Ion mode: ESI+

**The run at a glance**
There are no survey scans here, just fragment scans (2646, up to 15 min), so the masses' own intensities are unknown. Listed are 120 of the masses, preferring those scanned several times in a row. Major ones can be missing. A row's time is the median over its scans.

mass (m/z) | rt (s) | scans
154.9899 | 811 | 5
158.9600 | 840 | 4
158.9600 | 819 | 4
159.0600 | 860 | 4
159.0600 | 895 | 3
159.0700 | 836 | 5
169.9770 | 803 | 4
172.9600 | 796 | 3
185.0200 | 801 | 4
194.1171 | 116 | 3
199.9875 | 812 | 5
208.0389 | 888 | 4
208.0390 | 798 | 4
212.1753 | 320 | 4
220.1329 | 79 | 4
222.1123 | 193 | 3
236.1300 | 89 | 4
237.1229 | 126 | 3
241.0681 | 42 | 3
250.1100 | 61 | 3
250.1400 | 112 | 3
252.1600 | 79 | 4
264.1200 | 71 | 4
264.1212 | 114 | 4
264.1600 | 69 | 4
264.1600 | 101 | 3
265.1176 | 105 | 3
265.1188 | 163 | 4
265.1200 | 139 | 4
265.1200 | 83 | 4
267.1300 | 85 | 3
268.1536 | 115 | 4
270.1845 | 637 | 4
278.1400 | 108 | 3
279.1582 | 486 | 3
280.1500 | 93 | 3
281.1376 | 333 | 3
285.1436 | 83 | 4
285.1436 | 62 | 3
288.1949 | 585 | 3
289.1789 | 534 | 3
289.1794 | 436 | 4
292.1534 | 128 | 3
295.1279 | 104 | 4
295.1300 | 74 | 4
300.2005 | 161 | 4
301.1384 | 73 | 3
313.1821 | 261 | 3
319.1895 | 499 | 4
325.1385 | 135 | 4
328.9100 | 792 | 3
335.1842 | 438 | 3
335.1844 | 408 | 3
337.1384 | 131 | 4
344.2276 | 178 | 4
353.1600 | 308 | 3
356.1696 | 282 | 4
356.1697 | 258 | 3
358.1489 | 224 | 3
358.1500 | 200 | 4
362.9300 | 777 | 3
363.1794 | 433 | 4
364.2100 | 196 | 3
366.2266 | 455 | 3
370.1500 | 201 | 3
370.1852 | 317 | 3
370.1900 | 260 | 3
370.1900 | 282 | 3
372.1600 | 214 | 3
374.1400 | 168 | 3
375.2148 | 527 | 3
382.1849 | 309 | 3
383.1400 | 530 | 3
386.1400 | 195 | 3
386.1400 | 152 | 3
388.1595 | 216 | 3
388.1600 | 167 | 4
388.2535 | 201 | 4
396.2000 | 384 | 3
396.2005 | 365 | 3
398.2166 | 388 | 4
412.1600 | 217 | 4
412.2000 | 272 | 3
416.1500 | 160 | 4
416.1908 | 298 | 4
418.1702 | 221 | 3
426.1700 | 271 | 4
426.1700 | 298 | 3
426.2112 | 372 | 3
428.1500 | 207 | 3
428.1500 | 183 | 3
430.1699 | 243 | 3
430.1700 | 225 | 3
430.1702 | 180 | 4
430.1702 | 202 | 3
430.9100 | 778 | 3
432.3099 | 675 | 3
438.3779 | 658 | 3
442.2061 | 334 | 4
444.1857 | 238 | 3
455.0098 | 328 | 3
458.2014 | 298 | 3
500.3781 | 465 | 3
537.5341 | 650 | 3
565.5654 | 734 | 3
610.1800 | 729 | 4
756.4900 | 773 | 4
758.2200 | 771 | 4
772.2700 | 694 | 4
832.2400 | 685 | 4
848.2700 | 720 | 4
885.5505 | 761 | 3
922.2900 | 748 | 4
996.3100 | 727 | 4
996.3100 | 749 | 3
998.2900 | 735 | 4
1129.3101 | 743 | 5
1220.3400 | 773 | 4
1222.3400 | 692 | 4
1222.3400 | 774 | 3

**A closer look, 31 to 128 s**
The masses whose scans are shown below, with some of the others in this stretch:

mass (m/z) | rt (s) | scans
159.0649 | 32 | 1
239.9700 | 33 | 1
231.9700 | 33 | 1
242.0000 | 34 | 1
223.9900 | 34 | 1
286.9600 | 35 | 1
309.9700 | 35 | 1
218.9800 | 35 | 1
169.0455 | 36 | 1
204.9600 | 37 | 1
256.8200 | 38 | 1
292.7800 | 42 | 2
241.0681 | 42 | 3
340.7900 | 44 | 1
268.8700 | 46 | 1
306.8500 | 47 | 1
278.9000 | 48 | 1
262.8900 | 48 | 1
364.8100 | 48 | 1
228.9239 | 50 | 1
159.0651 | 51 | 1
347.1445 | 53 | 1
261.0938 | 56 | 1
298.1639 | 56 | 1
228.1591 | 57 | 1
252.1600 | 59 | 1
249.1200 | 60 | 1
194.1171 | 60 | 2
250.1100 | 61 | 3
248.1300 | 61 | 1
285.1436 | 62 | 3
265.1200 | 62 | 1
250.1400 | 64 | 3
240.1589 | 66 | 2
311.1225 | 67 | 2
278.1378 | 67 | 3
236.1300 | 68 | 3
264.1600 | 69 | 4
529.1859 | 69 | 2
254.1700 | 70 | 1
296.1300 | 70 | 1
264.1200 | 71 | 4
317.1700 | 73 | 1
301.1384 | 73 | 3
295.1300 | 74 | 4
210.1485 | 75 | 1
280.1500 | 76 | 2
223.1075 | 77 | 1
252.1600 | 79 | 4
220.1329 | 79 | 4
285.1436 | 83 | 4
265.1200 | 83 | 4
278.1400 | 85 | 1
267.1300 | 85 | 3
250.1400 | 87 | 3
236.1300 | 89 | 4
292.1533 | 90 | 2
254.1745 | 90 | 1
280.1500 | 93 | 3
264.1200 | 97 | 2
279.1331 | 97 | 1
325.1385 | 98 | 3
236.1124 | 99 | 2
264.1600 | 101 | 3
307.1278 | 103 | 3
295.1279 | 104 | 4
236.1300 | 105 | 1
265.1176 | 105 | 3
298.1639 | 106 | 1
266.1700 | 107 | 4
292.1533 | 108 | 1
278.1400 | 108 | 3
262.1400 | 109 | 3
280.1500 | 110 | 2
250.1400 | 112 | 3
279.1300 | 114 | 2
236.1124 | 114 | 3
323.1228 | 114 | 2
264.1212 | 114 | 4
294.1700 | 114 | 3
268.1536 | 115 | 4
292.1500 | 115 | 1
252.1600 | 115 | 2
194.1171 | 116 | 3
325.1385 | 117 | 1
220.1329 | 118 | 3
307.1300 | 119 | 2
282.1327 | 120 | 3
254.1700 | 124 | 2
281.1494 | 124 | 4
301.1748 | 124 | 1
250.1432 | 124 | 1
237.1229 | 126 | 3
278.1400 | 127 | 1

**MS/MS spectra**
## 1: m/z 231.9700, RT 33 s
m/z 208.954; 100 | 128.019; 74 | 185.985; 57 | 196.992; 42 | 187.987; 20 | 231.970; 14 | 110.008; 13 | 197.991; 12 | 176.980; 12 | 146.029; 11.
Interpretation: Reads as inorganic or metal-containing ion. This scan alone may not settle the call.

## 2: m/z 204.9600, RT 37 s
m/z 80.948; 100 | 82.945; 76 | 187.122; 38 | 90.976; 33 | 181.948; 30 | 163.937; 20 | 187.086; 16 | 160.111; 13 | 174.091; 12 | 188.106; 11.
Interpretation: Reads as inorganic or metal-containing ion.

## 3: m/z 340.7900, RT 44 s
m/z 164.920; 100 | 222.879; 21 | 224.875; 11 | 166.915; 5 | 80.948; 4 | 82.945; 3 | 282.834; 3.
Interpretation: Reads as inorganic or metal-containing ion.

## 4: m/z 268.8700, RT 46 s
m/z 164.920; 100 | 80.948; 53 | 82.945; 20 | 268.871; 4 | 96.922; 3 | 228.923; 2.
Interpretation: Reads as inorganic or metal-containing ion.

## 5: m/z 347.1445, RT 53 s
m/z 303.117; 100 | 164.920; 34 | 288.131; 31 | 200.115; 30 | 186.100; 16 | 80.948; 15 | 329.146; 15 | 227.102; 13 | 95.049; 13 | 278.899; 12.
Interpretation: Fragments with one fitting formula: 95.049 C6H7O+. Formula: undetermined. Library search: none.

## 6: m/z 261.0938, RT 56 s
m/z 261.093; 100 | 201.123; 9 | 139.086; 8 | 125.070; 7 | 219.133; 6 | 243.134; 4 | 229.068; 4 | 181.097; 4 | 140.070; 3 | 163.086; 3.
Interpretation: Precursor loses CH4O to 229.068. Fragments with one fitting formula: 140.070 C7H10NO2+, 139.086 C7H11N2O+, 125.070 C6H9N2O+. Formula: undetermined. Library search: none.

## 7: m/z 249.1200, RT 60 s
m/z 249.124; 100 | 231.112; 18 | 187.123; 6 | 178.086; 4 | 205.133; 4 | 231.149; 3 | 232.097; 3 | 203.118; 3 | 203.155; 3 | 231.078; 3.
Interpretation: Formula: undetermined. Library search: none.

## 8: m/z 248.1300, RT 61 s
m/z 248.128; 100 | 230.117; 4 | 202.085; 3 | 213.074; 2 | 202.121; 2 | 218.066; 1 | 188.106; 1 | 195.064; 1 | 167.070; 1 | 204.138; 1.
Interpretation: Ion C14H18NO3+, likely [M+H]+ of C14H17NO3; structure open.

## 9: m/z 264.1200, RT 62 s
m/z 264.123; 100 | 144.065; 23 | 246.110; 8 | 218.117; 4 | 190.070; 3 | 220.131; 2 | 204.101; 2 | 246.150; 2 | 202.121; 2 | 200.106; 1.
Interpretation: Precursor loses H2O to 246.110. Fragment formulas: 218.117 C13H16NO2+, 204.101 C12H14NO2+, 144.065 C6H10NO3+. Ion C14H18NO4+, likely [M+H]+ of C14H17NO4; structure open.
Chance of each structure for C14H17NO4 [M+H]+:
- 2-morpholin-4-yl-4-oxo-4-phenylbutanoic acid, O=C(CC(C(=O)O)N1CCOCC1)c1ccccc1, p=0.32
- not listed, p=0.68

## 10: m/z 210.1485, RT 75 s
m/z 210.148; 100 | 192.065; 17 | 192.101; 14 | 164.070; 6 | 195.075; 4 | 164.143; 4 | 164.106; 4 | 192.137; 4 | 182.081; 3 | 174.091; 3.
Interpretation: Precursor loses H2O to 192.137, CH2O2 to 164.143, C2H6O to 164.106. Assigned ions: 192.137 C12H18NO+, 164.143 C11H18N+, 164.106 C10H14NO+. Ion C12H20NO2+, likely [M+H]+ of C12H19NO2; structure open.

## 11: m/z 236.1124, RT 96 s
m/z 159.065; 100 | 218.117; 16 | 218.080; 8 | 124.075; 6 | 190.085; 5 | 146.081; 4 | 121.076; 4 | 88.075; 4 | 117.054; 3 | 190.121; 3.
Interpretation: Likely triacetin, CC(=O)OCC(COC(C)=O)OC(C)=O (C9H14O6, [M+NH4]+).
Chance of each structure for C9H14O6 [M+NH4]+:
- triacetin, CC(=O)OCC(COC(C)=O)OC(C)=O, p=0.80
- 1,1-diacetyloxypropan-2-yl acetate, CC(=O)OC(C)C(OC(C)=O)OC(C)=O, p=0.04
- not listed, p=0.16

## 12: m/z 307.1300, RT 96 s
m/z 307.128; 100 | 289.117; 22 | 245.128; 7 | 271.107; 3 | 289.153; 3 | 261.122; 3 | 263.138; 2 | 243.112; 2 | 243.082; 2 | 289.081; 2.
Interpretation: Formula: undetermined. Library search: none.

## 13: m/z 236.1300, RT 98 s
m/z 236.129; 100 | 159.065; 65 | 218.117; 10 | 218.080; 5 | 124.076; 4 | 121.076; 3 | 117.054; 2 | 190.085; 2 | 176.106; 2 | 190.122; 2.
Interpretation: Formula: undetermined. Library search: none.

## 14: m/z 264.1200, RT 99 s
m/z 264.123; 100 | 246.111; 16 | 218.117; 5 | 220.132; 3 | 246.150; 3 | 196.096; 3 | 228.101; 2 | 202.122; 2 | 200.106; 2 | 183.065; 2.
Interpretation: Ion C14H18NO4+, likely [M+H]+ of C14H17NO4; structure open.

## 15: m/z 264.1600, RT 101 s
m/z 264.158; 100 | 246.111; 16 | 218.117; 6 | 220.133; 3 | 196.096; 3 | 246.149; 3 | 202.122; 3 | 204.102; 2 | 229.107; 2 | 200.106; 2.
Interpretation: Precursor loses H2O to 246.149. Peaks explained: 220.133 C13H18NO2+, 218.117 C13H16NO2+, 202.122 C13H16NO+, 196.096 C10H14NO3+. Tentative composition C15H22NO3+.

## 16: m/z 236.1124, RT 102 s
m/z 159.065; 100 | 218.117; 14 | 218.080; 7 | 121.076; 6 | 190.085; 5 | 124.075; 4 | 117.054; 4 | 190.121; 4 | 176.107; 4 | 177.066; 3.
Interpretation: Likely triacetin, CC(=O)OCC(COC(C)=O)OC(C)=O (C9H14O6, [M+NH4]+).
Chance of each structure for C9H14O6 [M+NH4]+:
- triacetin, CC(=O)OCC(COC(C)=O)OC(C)=O, p=0.80
- 1,1-diacetyloxypropan-2-yl acetate, CC(=O)OC(C)C(OC(C)=O)OC(C)=O, p=0.04
- not listed, p=0.16

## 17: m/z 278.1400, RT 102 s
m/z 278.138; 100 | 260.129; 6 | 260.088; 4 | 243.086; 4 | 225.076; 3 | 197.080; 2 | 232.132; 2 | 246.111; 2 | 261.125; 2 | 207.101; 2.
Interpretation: Likely calcium adduct ion: CaC12H25NO2Na+.

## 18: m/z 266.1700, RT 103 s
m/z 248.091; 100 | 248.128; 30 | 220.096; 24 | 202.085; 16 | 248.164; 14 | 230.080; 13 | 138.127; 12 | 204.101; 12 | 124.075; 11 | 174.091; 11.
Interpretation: Fragments with one fitting formula: 138.127 C9H16N+. Formula: undetermined. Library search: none.

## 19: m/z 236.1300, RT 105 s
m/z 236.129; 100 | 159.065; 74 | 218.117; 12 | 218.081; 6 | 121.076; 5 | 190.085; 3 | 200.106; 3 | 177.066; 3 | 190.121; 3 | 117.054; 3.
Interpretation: Assigned product ions: 218.117 C13H16NO2+, 200.106 C13H14NO+, 190.085 C11H12NO2+. Ion C13H18NO3+, likely [M+H]+ of C13H17NO3; structure open.

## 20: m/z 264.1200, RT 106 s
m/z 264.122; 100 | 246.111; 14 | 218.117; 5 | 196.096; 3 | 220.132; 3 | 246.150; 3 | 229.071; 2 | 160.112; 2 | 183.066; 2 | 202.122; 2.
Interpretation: Ion C14H18NO4+, likely [M+H]+ of C14H17NO4; structure open.

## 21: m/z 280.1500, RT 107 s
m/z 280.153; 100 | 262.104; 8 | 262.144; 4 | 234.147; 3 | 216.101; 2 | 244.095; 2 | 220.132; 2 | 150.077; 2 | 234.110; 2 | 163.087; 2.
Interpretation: Fragments with one fitting formula: 150.077 C6H8N5+. Formula: undetermined. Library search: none.

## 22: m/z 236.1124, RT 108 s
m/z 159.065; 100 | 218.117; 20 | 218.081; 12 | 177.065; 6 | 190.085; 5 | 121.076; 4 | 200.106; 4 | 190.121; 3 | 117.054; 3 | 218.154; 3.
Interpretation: Likely triacetin, CC(=O)OCC(COC(C)=O)OC(C)=O (C9H14O6, [M+NH4]+).
Chance of each structure for C9H14O6 [M+NH4]+:
- triacetin, CC(=O)OCC(COC(C)=O)OC(C)=O, p=0.80
- 1,1-diacetyloxypropan-2-yl acetate, CC(=O)OC(C)C(OC(C)=O)OC(C)=O, p=0.04
- not listed, p=0.16

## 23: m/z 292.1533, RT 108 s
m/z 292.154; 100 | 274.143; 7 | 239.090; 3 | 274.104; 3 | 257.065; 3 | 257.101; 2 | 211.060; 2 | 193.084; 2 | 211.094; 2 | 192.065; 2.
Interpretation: Precursor loses H2O to 274.143. Tentative composition C16H22NO4+.

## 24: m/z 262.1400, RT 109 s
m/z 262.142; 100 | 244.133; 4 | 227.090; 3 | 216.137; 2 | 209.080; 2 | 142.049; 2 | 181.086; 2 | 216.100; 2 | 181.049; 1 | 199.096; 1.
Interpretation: Tentative composition C13H21NNaO3+. Another ion of the same compound would help confirm this.

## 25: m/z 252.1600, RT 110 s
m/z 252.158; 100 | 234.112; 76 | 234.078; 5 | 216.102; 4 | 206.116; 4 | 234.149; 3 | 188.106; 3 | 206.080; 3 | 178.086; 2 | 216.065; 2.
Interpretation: Tentative composition C14H22NO3+.

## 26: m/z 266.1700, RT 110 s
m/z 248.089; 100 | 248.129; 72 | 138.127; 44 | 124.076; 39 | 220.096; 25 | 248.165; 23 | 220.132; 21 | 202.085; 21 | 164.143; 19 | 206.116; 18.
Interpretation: Fragments with one fitting formula: 164.143 C11H18N+, 138.127 C9H16N+. Formula: undetermined. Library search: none.

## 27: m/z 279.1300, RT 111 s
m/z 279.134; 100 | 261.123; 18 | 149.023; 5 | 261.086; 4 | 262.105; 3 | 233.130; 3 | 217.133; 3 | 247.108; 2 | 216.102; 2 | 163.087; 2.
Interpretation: Formula: undetermined. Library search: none.

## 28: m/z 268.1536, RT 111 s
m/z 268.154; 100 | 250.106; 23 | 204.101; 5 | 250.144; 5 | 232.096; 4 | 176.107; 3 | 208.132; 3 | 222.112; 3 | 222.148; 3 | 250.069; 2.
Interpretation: Precursor loses H2O to 250.144, CH2O2 to 222.148, C2H6O to 222.112, C2H4O2 to 208.132. Fragment formulas: 250.144 C14H20NO3+, 208.132 C12H18NO2+, 204.101 C12H14NO2+, 176.107 C11H14NO+. Ion formula C14H22NO4+; adduct and structure open.

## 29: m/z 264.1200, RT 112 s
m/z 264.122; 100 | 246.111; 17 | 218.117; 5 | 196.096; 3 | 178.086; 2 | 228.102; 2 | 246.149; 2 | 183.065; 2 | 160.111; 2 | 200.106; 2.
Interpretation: Ion C14H18NO4+, likely [M+H]+ of C14H17NO4; structure open.

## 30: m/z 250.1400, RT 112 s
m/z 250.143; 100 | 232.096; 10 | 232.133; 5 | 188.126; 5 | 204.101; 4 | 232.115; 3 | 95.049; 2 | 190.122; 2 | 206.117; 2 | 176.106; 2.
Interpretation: Fragments with one fitting formula: 95.049 C6H7O+. Formula: undetermined. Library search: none.

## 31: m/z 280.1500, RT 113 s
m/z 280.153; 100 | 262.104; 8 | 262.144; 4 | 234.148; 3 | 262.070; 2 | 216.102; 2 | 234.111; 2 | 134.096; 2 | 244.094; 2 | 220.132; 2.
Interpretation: Formula: undetermined. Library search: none.

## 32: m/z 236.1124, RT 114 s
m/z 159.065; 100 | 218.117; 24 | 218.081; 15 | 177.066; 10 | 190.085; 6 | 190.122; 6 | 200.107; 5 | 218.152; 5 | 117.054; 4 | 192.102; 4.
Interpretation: Likely triacetin, CC(=O)OCC(COC(C)=O)OC(C)=O (C9H14O6, [M+NH4]+).
Chance of each structure for C9H14O6 [M+NH4]+:
- triacetin, CC(=O)OCC(COC(C)=O)OC(C)=O, p=0.79
- 1,1-diacetyloxypropan-2-yl acetate, CC(=O)OC(C)C(OC(C)=O)OC(C)=O, p=0.04
- not listed, p=0.17

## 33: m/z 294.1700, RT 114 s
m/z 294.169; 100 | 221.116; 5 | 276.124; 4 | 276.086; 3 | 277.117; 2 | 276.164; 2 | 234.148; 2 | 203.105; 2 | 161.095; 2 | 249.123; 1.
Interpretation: Fragments: 234.148 C14H20NO2+, 221.116 C13H17O3+, 161.095 C11H13O+. Tentative composition C16H24NO4+.

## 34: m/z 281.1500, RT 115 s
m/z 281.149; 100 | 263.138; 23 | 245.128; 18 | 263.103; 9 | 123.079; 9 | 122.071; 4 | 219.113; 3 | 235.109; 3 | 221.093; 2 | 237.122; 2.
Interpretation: Precursor loses H2O to 263.138, 2 H2O to 245.128, C2H6O to 235.109. Tentative composition C14H21N2O4+. This scan alone may not settle the call.

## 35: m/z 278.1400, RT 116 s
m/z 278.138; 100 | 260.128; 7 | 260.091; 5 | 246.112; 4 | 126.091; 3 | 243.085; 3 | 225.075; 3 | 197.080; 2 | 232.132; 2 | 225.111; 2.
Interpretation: Fragments with one fitting formula: 126.091 C7H12NO+. Formula: undetermined. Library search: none.

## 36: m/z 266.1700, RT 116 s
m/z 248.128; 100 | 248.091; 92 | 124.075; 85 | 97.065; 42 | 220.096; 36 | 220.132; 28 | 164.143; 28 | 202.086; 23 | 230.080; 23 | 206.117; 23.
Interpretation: Fragments with one fitting formula: 164.143 C11H18N+. Formula: undetermined. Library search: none.

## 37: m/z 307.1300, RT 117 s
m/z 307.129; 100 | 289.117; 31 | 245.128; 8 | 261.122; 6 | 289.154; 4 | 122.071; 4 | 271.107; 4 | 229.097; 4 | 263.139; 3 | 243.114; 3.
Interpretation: Precursor loses CH2O2 + H2O to 243.114. Fragments with one fitting formula: 122.071 C6H8N3+. Formula: undetermined. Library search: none.

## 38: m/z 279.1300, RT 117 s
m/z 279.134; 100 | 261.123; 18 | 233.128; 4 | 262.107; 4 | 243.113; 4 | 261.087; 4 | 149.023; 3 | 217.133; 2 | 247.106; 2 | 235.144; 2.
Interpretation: Formula: undetermined. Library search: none.

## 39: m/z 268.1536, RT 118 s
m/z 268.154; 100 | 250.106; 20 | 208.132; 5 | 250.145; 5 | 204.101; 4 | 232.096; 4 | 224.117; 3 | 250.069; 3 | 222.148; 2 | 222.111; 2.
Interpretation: Precursor loses CH2O2 to 222.148, C2H6O to 222.111, C2H4O2 to 208.132. Fragment formulas: 222.148 C13H20NO2+, 208.132 C12H18NO2+, 204.101 C12H14NO2+. Ion formula C14H22NO4+; adduct and structure open.

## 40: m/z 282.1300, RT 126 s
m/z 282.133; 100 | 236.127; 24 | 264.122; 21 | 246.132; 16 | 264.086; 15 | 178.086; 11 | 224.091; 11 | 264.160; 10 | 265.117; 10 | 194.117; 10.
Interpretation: Fragments: 264.122 C14H18NO4+, 236.127 C13H18NO3+, 178.086 C10H12NO2+. Tentative composition C14H20NO5+.

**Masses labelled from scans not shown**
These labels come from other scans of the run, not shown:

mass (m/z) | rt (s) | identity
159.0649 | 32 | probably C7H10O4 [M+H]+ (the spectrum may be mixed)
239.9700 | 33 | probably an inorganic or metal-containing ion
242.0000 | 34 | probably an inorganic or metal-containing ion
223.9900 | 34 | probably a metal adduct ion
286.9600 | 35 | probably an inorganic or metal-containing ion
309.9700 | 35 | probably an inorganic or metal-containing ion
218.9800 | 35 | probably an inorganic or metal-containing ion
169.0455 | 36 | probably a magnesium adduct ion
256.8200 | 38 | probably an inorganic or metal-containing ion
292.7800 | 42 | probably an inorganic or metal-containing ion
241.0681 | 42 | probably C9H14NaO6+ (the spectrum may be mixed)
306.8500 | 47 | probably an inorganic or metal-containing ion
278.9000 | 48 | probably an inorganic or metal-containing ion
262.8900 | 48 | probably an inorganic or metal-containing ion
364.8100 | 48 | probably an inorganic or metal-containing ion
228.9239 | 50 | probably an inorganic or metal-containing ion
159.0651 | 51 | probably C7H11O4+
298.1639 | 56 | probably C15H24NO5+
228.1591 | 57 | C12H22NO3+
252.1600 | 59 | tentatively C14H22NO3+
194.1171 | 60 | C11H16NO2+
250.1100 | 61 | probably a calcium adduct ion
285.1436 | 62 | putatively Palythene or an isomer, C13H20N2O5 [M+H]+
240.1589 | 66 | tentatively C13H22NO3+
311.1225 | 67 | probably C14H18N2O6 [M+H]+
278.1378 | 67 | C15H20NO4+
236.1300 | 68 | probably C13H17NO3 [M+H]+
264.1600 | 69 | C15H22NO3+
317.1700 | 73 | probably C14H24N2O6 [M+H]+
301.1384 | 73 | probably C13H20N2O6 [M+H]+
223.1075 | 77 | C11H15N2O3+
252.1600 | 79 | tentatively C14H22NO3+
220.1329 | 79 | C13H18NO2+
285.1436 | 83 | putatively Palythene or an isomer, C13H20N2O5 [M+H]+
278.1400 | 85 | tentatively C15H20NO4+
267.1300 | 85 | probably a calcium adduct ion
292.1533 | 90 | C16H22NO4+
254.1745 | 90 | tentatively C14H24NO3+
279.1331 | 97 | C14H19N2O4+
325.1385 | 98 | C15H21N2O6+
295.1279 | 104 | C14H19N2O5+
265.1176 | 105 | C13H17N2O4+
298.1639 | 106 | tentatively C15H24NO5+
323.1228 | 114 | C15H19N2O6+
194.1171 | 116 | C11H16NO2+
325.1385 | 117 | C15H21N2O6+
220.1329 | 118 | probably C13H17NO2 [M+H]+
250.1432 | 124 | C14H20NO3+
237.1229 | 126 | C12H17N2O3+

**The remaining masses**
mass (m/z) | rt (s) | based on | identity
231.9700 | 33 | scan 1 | probably an inorganic or metal-containing ion
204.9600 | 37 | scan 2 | probably an inorganic or metal-containing ion
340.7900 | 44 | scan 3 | probably an inorganic or metal-containing ion
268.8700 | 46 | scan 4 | probably an inorganic or metal-containing ion
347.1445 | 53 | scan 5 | unknown
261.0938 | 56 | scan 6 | unknown
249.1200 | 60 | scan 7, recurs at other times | unknown (perhaps background, or a peak's tail)
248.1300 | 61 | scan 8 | probably C14H17NO3 [M+H]+
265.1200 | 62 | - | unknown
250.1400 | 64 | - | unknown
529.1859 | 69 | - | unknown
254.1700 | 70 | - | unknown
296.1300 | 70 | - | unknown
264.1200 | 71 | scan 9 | probably C14H17NO4 [M+H]+
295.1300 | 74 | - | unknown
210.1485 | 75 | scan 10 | probably C12H19NO2 [M+H]+
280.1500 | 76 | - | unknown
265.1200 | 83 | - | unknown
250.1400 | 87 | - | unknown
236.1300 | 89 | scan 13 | unknown
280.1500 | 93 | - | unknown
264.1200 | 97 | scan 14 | probably C14H17NO4 [M+H]+
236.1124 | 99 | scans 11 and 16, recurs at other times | likely triacetin, C9H14O6 [M+NH4]+ (perhaps background, or a peak's tail)
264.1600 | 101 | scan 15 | tentatively C15H22NO3+
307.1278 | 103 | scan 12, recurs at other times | unknown (perhaps background, or a peak's tail)
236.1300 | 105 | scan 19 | probably C13H17NO3 [M+H]+
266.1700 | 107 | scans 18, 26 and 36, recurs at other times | unknown (perhaps background, or a peak's tail)
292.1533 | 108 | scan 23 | tentatively C16H22NO4+
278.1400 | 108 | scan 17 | probably a calcium adduct ion
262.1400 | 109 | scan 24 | tentatively C13H21NNaO3+
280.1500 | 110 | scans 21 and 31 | unknown
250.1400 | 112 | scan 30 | unknown
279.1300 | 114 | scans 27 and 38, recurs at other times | unknown (perhaps background, or a peak's tail)
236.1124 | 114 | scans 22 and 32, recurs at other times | likely triacetin, C9H14O6 [M+NH4]+ (perhaps background, or a peak's tail)
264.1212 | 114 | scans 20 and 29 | probably C14H17NO4 [M+H]+
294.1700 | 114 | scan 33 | tentatively C16H24NO4+
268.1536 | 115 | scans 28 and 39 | probably C14H22NO4+
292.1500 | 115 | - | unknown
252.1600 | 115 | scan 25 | tentatively C14H22NO3+
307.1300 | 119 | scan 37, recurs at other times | unknown (perhaps background, or a peak's tail)
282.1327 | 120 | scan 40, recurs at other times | tentatively C14H20NO5+ (perhaps background, or a peak's tail)
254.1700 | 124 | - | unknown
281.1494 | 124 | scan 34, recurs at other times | tentatively C14H21N2O4+ (perhaps background, or a peak's tail)
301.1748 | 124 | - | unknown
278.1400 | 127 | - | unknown